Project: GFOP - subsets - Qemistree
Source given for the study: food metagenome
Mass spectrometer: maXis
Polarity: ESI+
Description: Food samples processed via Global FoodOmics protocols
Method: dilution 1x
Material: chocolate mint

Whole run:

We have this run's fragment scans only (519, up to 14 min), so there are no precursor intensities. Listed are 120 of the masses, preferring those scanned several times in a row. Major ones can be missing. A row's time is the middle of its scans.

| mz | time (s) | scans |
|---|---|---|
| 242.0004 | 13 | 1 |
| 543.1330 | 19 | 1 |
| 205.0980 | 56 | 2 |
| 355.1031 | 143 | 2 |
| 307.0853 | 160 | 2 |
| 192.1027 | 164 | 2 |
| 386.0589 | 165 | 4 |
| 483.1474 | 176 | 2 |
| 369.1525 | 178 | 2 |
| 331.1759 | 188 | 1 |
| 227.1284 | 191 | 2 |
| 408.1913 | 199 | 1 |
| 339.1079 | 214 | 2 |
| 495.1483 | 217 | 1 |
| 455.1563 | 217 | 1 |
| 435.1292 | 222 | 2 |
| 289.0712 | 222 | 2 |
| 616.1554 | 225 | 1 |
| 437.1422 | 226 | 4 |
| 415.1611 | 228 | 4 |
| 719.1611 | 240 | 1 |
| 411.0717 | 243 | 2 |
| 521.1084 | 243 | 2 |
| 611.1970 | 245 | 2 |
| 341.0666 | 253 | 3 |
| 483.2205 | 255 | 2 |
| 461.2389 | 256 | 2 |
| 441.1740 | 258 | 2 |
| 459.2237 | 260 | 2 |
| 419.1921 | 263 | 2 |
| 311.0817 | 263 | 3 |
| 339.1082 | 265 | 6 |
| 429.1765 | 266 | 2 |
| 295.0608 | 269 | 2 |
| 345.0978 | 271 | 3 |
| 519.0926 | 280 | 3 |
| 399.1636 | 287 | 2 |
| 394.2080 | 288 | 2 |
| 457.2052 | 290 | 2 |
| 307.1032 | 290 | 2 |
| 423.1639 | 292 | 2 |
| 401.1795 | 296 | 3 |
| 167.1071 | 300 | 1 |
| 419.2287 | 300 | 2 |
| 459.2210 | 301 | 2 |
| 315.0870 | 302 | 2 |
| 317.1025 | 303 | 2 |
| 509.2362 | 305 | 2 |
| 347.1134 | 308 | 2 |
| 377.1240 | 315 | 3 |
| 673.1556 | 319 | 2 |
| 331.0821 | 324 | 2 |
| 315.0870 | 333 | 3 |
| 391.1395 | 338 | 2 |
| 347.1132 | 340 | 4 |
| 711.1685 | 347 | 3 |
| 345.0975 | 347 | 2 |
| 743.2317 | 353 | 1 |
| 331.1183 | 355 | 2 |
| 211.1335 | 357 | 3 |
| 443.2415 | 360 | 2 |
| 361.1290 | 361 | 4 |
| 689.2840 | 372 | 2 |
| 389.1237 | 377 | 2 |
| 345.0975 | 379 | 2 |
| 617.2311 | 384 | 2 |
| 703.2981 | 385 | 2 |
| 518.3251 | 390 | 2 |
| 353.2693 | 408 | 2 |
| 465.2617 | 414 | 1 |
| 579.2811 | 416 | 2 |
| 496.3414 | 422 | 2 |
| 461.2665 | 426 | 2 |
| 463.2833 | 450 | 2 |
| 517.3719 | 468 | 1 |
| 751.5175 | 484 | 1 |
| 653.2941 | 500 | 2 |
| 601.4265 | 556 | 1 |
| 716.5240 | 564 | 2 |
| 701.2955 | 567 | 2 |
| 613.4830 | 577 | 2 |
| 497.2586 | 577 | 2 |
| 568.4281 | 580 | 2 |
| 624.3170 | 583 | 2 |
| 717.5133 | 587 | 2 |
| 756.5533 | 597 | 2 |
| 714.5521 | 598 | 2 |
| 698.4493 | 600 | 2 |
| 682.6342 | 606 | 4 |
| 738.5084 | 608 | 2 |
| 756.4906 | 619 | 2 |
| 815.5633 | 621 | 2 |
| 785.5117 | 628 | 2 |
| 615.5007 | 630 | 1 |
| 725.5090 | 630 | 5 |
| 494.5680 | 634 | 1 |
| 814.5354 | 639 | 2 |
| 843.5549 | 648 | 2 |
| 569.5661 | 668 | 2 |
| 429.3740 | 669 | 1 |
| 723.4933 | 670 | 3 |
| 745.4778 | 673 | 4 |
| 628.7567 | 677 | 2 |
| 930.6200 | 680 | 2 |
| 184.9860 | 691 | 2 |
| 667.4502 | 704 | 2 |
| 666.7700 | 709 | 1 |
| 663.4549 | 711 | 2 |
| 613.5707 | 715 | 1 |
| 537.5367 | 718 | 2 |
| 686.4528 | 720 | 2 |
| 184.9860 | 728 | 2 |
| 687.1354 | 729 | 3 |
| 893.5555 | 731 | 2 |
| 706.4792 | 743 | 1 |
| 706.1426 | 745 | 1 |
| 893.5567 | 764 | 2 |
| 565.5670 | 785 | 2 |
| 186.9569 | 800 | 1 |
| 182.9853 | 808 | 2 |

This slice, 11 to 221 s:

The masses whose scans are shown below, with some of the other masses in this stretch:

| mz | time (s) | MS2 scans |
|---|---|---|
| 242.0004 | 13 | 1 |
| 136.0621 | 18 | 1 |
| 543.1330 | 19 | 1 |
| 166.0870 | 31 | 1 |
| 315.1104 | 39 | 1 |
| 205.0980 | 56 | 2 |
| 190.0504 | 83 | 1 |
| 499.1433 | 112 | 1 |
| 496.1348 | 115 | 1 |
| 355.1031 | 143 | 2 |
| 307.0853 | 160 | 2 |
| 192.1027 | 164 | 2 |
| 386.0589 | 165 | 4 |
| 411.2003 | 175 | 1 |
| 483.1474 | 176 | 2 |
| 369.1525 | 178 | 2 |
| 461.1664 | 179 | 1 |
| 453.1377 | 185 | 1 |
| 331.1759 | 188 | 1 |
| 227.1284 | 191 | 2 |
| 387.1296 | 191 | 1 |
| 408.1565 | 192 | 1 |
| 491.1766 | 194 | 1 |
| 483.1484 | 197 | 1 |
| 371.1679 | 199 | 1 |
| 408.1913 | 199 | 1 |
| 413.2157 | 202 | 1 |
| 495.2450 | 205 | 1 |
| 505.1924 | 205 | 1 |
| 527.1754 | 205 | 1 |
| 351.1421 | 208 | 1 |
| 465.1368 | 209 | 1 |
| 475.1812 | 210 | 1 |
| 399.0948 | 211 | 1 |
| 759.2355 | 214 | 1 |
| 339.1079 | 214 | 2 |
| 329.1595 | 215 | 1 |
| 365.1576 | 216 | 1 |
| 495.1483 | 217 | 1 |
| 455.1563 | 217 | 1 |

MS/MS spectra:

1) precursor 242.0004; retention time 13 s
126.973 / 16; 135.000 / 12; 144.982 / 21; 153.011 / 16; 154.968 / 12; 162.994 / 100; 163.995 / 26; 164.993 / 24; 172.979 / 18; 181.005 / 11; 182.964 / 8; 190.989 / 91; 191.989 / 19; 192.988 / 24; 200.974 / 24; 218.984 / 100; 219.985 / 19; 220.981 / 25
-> Reads as inorganic or metal-containing ion. A better scan would help confirm this. (p = 0.78)

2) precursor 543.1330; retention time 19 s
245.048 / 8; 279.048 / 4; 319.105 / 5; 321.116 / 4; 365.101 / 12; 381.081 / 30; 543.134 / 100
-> Ion formula probably C21H28NaO15+. (p = 0.71).
Peak assignments:
- m/z 543.134 precursor
- m/z 381.081 C15H18NaO10+
- m/z 321.116 C11H22NaO9+
- m/z 279.048 C11H12NaO7+

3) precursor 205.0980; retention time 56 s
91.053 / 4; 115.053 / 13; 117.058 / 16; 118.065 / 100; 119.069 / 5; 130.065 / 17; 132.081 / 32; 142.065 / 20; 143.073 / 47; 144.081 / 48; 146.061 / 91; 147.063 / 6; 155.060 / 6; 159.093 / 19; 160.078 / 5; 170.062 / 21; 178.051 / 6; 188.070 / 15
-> [M+H]+ of Tryptophan (C11H12N2O2); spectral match. NC(Cc1c[nH]c2ccccc12)C(=O)O. Compound class: Organoheterocyclic compounds > Indoles and derivatives.
Peak assignments:
- m/z 188.070 C11H10NO2+
- m/z 159.093 C10H11N2+ tryptophan immonium
- m/z 146.061 C9H8NO+
- m/z 144.081 C10H10N+
- m/z 143.073 C10H9N+•
- m/z 142.065 C10H8N+
- m/z 132.081 C9H10N+ (piece *Cc1c[nH]c2ccccc12)
- m/z 130.065 C9H8N+ indolylmethyl (quinolinium)
- m/z 118.065 C8H8N+ (piece *c1c[nH]c2ccccc12)
- m/z 117.058 C8H7N+•

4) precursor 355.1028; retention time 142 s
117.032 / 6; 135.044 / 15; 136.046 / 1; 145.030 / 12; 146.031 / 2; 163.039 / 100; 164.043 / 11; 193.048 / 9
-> Ion formula probably C16H19O9+. Another ion of the same compound would help confirm this. (p = 0.76).
Peak assignments:
- m/z 163.039 C9H7O3+
- m/z 145.030 C9H5O2+
- m/z 135.044 C8H7O2+

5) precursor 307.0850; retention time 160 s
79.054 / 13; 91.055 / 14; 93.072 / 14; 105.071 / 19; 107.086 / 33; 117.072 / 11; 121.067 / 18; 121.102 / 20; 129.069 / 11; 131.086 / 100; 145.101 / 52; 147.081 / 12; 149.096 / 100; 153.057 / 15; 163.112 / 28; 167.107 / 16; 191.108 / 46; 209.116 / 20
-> Ion formula probably C12H19O7S+. (p = 0.55).
Peak assignments:
- m/z 167.107 C10H15O2+
- m/z 163.112 C11H15O+
- m/z 149.096 C10H13O+
- m/z 147.081 C10H11O+
- m/z 145.101 C11H13+
- m/z 131.086 C10H11+
- m/z 129.069 C10H9+
- m/z 121.102 C9H13+
- m/z 107.086 C8H11+
- m/z 105.071 C8H9+
- m/z 91.055 C7H7+
- m/z 79.054 C6H7+
Structure candidates for C12H18O7S [M+H]+, most likely first:
- 24% Sulfo jasmonate, O=C(O)CC1CCC(=O)C1CC=CCCOS(=O)(=O)O
- 6% CC(C=CCC1C(=O)CCC1CC(=O)O)OS(=O)(=O)O
- 70% none of these

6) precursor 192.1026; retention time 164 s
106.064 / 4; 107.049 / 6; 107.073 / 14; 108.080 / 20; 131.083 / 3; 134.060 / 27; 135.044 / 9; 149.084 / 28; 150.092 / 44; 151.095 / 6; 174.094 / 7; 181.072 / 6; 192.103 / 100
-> Ion formula C11H14NO2+; adduct and structure open. (p = 1.00). Likely class: Pyridines and derivatives.
Peak assignments:
- m/z 192.103 precursor
- m/z 150.092 C9H12NO+
- m/z 149.084 C9H11NO+•
- m/z 135.044 C8H7O2+
- m/z 134.060 C8H8NO+
- m/z 108.080 C7H10N+
- m/z 107.073 C7H9N+•
- m/z 107.049 C7H7O+

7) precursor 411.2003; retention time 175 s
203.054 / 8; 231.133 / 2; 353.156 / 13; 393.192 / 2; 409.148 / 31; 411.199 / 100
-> Ion formula C19H32NaO8+; adduct and structure open. A better scan would help confirm this.

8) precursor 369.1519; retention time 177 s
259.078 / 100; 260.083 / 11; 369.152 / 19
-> C16H26NaO8+; most likely C16H26O8 as [M+Na]+. No structure assigned. (p = 0.97).
Peak assignments:
- m/z 369.152 precursor
- m/z 259.078 C9H16NaO7+

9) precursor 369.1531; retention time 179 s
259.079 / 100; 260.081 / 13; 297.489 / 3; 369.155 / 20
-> C16H26NaO8+; most likely C16H26O8 as [M+Na]+. No structure assigned. (p = 0.97).
Peak assignments:
- m/z 369.155 precursor
- m/z 259.079 C9H16NaO7+

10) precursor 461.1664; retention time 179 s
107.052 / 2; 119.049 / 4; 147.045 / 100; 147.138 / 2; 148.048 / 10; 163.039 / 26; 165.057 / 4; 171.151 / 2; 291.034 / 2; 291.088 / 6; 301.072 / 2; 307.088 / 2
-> C20H29O12+; most likely C20H28O12 as [M+H]+. No structure assigned. (p = 0.98). Likely class: Fatty Acyls.
Peak assignments:
- m/z 163.039 C9H7O3+
- m/z 147.045 C9H7O2+
Structure candidates for C20H28O12 [M+H]+, most likely first:
- 21% O=C(C=Cc1ccc(O)cc1)OCC1OC(OCC(O)C(O)C(O)CO)C(O)C(O)C1O (in silico)
- 79% none of these

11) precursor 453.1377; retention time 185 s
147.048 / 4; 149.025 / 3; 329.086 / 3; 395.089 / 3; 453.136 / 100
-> Ion formula probably C19H26NaO11+. A better scan would help confirm this.

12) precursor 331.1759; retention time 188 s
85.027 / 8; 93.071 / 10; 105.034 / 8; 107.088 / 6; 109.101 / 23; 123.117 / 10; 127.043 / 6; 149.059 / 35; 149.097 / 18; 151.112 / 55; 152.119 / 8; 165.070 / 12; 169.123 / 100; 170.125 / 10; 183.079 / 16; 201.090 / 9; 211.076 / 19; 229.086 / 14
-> C16H27O7+; most likely C16H26O7 as [M+H]+. No structure assigned. (p = 0.80).
Peak assignments:
- m/z 229.086 C14H13O3+
- m/z 169.123 C10H17O2+
- m/z 165.070 C13H9+
- m/z 151.112 C10H15O+
- m/z 149.097 C10H13O+
- m/z 149.059 C9H9O2+
- m/z 123.117 C9H15+
- m/z 109.101 C8H13+
- m/z 105.034 C7H5O+
Structure candidates for C16H26O7 [M+H]+, most likely first:
- 25% Picrocrocin, CC1=C(C=O)C(C)(C)CC(OC2OC(CO)C(O)C(O)C2O)C1
- 16% Schizonepetoside A, CC(=COC1OC(CO)C(O)C(O)C1O)C1CCC(C)CC1=O
- 6% 5-Hydroxyfenchone glucoside, CC12CC(OC3OC(CO)C(O)C(O)C3O)C(C1)C(C)(C)C2=O
- 5% CC12CC(OC3OC(CO)C(O)C(O)C3O)C(CC1=O)C2(C)C
- 48% none of these

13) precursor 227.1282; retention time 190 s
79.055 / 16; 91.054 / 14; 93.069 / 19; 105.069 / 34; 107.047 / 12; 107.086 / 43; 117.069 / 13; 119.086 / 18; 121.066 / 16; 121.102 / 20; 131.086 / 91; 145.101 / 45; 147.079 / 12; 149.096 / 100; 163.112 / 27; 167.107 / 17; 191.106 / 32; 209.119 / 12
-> Neutral formula C12H18O4 ([M+H]+); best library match 12-hydroxyjasmonic acid, SMILES C(=CCCO)CC1C(=O)CCC1CC(=O)O. Compound class: Lipids and lipid-like molecules > Fatty Acyls.
Peak assignments:
- m/z 209.119 C12H17O3+
- m/z 191.106 C12H15O2+
- m/z 167.107 C10H15O2+ (piece *C1CCC(=O)C1CC=CCCO)
- m/z 163.112 C11H15O+
- m/z 149.096 C10H13O+
- m/z 145.101 C11H13+
- m/z 131.086 C10H11+
- m/z 121.102 C9H13+
- m/z 119.086 C9H11+
- m/z 117.069 C9H9+
- m/z 107.086 C8H11+
- m/z 105.069 C8H9+
- m/z 93.069 C7H9+
- m/z 91.054 C7H7+
- m/z 79.055 C6H7+

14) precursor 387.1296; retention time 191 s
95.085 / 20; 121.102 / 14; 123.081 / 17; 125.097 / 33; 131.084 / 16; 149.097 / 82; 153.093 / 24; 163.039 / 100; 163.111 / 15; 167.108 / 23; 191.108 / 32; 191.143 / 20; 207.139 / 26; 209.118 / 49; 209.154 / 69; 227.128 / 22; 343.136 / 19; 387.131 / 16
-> Ion formula probably C17H23O10+. (p = 0.62).
Peak assignments:
- m/z 387.131 precursor
- m/z 227.128 C12H19O4+
- m/z 209.154 C13H21O2+
- m/z 209.118 C12H17O3+
- m/z 207.139 C13H19O2+
- m/z 191.143 C13H19O+
- m/z 191.108 C12H15O2+
- m/z 163.111 C11H15O+
- m/z 163.039 C9H7O3+
- m/z 149.097 C10H13O+
- m/z 125.097 C8H13O+
- m/z 123.081 C8H11O+
- m/z 121.102 C9H13+
- m/z 95.085 C7H11+

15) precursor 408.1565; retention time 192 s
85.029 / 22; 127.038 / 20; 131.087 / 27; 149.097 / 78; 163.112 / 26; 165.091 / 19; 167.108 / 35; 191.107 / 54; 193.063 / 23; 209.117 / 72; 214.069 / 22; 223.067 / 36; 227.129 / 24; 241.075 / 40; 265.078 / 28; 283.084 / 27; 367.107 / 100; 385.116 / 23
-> By mass alone: 163.112 C11H15O+, 149.097 C10H13O+, 131.087 C10H11+, 85.029 C4H5O2+. No formula scored well. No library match.

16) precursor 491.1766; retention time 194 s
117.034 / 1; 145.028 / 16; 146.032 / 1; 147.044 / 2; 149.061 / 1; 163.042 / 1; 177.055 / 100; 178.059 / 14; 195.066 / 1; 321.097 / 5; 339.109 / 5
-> C21H31O13+; most likely C21H30O13 as [M+H]+. No structure assigned. (p = 0.99). Likely class: Fatty Acyls.
Peak assignments:
- m/z 339.109 C16H19O8+
- m/z 177.055 C10H9O3+
- m/z 145.028 C9H5O2+
Structure candidates for C21H30O13 [M+H]+, most likely first:
- 20% COc1cc(C=CC(=O)OCC2OC(OCC(O)C(O)C(O)CO)C(O)C(O)C2O)ccc1O (in silico)
- 80% none of these

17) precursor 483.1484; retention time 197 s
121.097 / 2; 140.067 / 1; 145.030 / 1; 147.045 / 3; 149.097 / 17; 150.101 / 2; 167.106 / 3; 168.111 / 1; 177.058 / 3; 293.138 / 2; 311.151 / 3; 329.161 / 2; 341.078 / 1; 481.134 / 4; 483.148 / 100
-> C20H28NaO12+; most likely C20H28O12 as [M+Na]+. No structure assigned. A better scan would help confirm this. (p = 0.92).
Peak assignments:
- m/z 483.148 precursor
- m/z 329.161 C16H25O7+
- m/z 293.138 C14H22NaO5+
- m/z 167.106 C10H15O2+
- m/z 149.097 C10H13O+
- m/z 147.045 C9H7O2+
- m/z 145.030 C9H5O2+
Structure candidates for C20H28O12 [M+Na]+, most likely first:
- 14% COc1cc(CCCO)cc(OC)c1OC1OC(COC(=O)CC(=O)O)C(O)C(O)C1O (in silico)
- 86% none of these

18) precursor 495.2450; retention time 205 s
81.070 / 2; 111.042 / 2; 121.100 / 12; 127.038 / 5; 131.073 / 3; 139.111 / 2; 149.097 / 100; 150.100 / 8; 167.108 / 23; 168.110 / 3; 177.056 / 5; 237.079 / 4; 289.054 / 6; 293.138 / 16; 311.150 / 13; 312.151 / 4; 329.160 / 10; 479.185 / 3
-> By mass alone: 167.108 C10H15O2+, 149.097 C10H13O+. No formula scored well. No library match.

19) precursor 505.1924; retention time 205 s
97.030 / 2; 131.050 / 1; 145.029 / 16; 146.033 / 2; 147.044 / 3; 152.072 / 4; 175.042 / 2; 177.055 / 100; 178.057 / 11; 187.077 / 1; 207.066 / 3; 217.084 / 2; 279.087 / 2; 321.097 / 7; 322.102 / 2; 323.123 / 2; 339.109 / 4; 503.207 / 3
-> C22H33O13+; most likely C22H32O13 as [M+H]+. No structure assigned. (p = 0.97).
Peak assignments:
- m/z 177.055 C10H9O3+
- m/z 145.029 C9H5O2+
Structure candidates for C22H32O13 [M+H]+, most likely first:
- 20% COc1cc(C=CC(=O)OCC2OC(OCC(O)C(O)C(O)C(C)O)C(O)C(O)C2O)ccc1O (in silico)
- 80% none of these

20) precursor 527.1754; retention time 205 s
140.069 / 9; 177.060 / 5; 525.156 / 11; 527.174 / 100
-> Elutes with scan 19, and the two masses fit one molecule, C22H32O13, as [M+H]+ there and [M+Na]+ here. The ion is then C22H32NaO13+.

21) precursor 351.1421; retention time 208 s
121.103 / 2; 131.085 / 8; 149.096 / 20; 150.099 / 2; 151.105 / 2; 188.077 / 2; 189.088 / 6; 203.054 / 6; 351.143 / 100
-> Ion formula probably C16H24NaO7+. A better scan would help confirm this. (p = 0.69).
Peak assignments:
- m/z 351.143 precursor
- m/z 189.088 C10H14NaO2+
- m/z 149.096 C10H13O+
- m/z 131.085 C10H11+

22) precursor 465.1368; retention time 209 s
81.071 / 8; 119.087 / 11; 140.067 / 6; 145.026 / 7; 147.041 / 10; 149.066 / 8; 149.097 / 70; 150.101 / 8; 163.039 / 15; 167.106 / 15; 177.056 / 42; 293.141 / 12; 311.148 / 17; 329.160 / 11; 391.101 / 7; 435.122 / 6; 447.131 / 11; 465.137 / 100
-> C20H26NaO11+; most likely C20H26O11 as [M+Na]+. No structure assigned. A better scan would help confirm this. (p = 0.82).
Peak assignments:
- m/z 465.137 precursor
- m/z 391.101 C17H20NaO9+
- m/z 329.160 C16H25O7+
- m/z 177.056 C10H9O3+
- m/z 167.106 C10H15O2+
- m/z 163.039 C9H7O3+
- m/z 149.097 C10H13O+
- m/z 145.026 C7H6NaO2+
- m/z 119.087 C9H11+
- m/z 81.071 C6H9+

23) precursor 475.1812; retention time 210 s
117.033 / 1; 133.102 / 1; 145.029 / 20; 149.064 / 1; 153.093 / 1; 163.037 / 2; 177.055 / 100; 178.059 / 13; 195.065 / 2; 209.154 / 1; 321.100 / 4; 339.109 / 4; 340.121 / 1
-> C21H31O12+; most likely C21H30O12 as [M+H]+. No structure assigned. (p = 0.99). Likely class: Fatty Acyls.
Peak assignments:
- m/z 177.055 C10H9O3+
- m/z 145.029 C9H5O2+

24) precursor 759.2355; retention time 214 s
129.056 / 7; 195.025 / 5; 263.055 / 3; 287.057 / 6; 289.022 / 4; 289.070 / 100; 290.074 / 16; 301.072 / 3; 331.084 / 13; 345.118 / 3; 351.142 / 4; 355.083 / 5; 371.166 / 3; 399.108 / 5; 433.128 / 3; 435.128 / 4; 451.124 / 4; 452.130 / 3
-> C33H43O20+; most likely C33H42O20 as [M+H]+. No structure assigned.

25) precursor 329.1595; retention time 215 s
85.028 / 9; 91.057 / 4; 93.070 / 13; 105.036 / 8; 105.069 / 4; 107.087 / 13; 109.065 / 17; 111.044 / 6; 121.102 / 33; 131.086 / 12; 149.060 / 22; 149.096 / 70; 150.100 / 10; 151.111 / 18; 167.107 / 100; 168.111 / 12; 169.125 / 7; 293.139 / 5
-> Ion formula C16H25O7+; adduct and structure open. (p = 0.97).
Peak assignments:
- m/z 293.139 C16H21O5+
- m/z 167.107 C10H15O2+
- m/z 149.096 C10H13O+
- m/z 149.060 C9H9O2+
- m/z 131.086 C10H11+
- m/z 121.102 C9H13+
- m/z 111.044 C6H7O2+
- m/z 109.065 C7H9O+
- m/z 93.070 C7H9+
- m/z 85.028 C4H5O2+

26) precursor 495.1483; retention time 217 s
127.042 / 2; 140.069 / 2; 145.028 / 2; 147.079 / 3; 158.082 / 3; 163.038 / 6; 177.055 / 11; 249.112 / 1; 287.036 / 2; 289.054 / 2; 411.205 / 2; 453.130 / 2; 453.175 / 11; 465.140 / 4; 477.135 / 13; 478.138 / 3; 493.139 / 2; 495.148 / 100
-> Ion formula C21H28NaO12+; adduct and structure open. A better scan would help confirm this.

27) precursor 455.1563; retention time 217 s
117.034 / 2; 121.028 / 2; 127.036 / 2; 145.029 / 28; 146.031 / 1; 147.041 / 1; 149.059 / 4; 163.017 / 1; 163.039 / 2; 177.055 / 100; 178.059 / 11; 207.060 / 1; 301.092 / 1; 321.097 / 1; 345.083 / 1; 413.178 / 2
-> Ion formula C21H27O11+; adduct and structure open. (p = 0.93).
Peak assignments:
- m/z 177.055 C10H9O3+
- m/z 145.029 C9H5O2+

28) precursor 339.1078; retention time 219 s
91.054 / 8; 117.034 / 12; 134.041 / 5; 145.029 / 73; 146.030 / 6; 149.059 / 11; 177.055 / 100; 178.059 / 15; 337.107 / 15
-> Ion formula C16H19O8+; adduct and structure open. (p = 0.99). Likely class: Cinnamic acids and derivatives.
Peak assignments:
- m/z 177.055 C10H9O3+
- m/z 145.029 C9H5O2+
- m/z 117.034 C8H5O+
- m/z 91.054 C7H7+

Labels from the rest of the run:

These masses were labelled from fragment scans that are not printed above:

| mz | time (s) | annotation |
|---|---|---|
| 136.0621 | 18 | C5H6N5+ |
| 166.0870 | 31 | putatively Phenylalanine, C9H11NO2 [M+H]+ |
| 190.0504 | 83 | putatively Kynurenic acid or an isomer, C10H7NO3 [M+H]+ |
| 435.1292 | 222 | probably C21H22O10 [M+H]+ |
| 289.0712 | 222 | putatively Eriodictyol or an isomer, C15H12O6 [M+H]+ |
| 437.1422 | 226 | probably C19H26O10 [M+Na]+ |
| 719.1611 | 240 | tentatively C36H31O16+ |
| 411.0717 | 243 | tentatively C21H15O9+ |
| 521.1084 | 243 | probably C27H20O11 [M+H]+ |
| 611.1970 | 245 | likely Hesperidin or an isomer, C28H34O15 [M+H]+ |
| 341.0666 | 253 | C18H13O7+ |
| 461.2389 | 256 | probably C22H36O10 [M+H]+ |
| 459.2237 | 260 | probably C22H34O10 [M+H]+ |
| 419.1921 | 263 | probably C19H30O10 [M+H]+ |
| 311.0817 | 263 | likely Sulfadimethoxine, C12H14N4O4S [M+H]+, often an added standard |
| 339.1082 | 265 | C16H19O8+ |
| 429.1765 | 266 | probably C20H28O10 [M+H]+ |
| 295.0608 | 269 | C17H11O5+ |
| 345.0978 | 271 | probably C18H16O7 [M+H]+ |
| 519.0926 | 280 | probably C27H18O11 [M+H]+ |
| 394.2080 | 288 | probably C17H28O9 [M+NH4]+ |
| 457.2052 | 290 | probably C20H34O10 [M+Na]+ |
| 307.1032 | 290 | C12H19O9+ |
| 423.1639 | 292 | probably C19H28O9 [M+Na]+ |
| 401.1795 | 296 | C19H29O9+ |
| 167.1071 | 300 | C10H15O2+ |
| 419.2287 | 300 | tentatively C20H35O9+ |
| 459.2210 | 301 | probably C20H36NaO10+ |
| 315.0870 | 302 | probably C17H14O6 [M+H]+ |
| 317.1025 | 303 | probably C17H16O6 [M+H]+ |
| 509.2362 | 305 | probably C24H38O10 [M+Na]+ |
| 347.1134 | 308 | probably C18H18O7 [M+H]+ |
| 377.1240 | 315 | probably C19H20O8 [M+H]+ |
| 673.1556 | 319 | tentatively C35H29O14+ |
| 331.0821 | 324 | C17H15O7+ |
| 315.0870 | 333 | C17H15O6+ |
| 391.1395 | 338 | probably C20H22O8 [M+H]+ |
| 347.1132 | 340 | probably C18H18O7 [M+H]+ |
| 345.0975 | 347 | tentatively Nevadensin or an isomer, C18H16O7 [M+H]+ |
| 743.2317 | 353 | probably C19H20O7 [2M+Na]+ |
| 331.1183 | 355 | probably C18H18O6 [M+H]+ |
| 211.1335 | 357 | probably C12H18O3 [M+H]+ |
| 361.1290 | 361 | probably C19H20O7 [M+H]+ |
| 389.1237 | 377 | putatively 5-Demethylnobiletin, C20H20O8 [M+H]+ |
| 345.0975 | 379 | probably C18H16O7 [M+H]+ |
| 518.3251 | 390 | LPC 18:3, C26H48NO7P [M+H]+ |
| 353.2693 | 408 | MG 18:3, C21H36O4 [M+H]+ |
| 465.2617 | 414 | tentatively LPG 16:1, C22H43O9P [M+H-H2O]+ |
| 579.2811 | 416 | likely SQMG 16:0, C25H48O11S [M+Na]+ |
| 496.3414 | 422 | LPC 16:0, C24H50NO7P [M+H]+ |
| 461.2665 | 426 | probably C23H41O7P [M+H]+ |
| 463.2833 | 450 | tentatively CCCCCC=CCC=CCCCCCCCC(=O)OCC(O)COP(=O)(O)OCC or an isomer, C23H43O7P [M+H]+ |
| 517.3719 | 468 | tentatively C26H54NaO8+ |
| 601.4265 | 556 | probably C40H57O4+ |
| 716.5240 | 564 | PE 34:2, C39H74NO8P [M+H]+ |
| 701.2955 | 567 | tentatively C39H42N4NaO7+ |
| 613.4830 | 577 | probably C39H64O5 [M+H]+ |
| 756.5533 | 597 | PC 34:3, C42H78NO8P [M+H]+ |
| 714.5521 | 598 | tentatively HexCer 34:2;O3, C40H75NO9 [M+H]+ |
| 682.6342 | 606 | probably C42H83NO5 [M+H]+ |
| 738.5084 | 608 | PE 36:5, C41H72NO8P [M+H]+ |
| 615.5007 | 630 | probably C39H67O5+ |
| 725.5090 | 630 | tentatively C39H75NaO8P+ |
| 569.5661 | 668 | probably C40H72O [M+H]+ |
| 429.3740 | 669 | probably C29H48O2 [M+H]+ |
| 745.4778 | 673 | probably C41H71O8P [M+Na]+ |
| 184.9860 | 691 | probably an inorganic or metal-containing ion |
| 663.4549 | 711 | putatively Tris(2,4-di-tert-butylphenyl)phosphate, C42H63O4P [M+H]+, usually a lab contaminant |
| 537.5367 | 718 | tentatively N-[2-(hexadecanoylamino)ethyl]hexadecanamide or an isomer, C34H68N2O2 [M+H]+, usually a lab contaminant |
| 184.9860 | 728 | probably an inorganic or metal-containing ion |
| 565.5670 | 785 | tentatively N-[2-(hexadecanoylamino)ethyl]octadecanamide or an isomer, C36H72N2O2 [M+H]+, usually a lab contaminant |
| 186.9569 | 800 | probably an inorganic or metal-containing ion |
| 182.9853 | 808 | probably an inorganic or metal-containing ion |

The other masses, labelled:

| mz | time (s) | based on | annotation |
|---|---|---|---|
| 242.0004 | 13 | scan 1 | probably an inorganic or metal-containing ion |
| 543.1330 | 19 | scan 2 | tentatively C21H28NaO15+ |
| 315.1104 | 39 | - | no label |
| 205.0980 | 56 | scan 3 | putatively Tryptophan, C11H12N2O2 [M+H]+ |
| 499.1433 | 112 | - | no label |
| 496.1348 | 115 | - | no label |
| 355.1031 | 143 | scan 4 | tentatively C16H19O9+ |
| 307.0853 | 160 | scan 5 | tentatively C12H19O7S+ |
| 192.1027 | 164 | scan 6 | C11H14NO2+ |
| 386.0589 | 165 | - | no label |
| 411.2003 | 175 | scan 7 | probably C19H32NaO8+ |
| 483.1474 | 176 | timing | probably [M+Na]+ of the molecule that gives 461.1664 (C20H28O12) |
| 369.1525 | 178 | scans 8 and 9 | probably C16H26O8 [M+Na]+ |
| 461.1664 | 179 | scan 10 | probably C20H28O12 [M+H]+ |
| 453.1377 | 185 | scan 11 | tentatively C19H26NaO11+ |
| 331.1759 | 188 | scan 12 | probably C16H26O7 [M+H]+ |
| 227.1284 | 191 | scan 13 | putatively 12-hydroxyjasmonic acid, C12H18O4 [M+H]+ |
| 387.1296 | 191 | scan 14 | tentatively C17H23O10+ |
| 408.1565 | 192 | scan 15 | no label |
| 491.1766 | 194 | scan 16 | probably C21H30O13 [M+H]+ |
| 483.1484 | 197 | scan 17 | probably C20H28O12 [M+Na]+ |
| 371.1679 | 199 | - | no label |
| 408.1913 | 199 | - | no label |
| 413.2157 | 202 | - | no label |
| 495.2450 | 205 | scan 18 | no label |
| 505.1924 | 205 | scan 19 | probably C22H32O13 [M+H]+ |
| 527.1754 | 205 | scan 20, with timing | probably [M+Na]+ of the molecule that gives 505.1924 (C22H32O13) |
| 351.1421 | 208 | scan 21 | tentatively C16H24NaO7+ |
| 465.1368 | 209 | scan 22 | probably C20H26O11 [M+Na]+ |
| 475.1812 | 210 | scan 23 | probably C21H30O12 [M+H]+ |
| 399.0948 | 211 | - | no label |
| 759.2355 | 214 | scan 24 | probably C33H42O20 [M+H]+ |
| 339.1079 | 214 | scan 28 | C16H19O8+ |
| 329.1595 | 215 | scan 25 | C16H25O7+ |
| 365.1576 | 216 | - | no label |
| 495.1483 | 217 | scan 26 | probably C21H28NaO12+ |
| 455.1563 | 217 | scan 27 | C21H27O11+ |
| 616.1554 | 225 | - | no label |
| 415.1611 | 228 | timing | probably [M+H]+ of the molecule that gives 437.1422 (C19H26O10) |
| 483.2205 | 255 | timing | probably [M+Na]+ of the molecule that gives 461.2389 (C22H36O10) |
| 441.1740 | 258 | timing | probably [M+Na]+ of the molecule that gives 419.1921 (C19H30O10) |
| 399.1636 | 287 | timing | probably [M+Na]+ of the molecule that gives 394.2080 (C17H28O9) |
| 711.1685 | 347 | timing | probably [2M+Na]+ of the molecule that gives 345.0975 (tentatively Nevadensin or an isomer) |
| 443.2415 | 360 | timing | probably [2M+Na]+ of the molecule that gives 211.1335 (C12H18O3) |
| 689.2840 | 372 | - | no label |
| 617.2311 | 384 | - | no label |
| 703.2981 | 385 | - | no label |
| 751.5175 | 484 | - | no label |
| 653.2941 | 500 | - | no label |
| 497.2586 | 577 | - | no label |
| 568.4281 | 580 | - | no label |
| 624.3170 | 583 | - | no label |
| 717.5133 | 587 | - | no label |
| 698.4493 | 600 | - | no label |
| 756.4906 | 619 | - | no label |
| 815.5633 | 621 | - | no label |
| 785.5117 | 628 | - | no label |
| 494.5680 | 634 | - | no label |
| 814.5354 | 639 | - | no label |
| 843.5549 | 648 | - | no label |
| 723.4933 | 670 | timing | probably [M+H]+ of the molecule that gives 745.4778 (C41H71O8P) |
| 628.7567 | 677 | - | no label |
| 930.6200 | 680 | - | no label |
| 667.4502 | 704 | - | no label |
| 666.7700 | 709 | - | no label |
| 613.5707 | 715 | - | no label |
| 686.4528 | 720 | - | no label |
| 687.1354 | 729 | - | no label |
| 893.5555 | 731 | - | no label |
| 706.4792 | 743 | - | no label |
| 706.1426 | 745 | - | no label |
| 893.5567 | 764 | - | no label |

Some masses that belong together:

- At 179 s, 2 masses probably come from one molecule, C20H28O12: 461.1664 [M+H]+ and 483.1474 [M+Na]+.
- At 205 s, 2 masses probably come from one molecule, C22H32O13: 505.1924 [M+H]+ and 527.1754 [M+Na]+.
- At 226 s, 2 masses probably come from one molecule, C19H26O10: 437.1422 [M+Na]+ and 415.1611 [M+H]+.
- At 256 s, 2 masses probably come from one molecule, C22H36O10: 461.2389 [M+H]+ and 483.2205 [M+Na]+.
- At 263 s, 2 masses probably come from one molecule, C19H30O10: 419.1921 [M+H]+ and 441.1740 [M+Na]+.
- At 288 s, 2 masses probably come from one molecule, C17H28O9: 394.2080 [M+NH4]+ and 399.1636 [M+Na]+.
- At 347 s, 2 masses probably come from one molecule, tentatively Nevadensin or an isomer (C18H16O7): 345.0975 [M+H]+ and 711.1685 [2M+Na]+.
- At 357 s, 2 masses probably come from one molecule, C12H18O3: 211.1335 [M+H]+ and 443.2415 [2M+Na]+.
- At 673 s, 2 masses probably come from one molecule, C41H71O8P: 745.4778 [M+Na]+ and 723.4933 [M+H]+.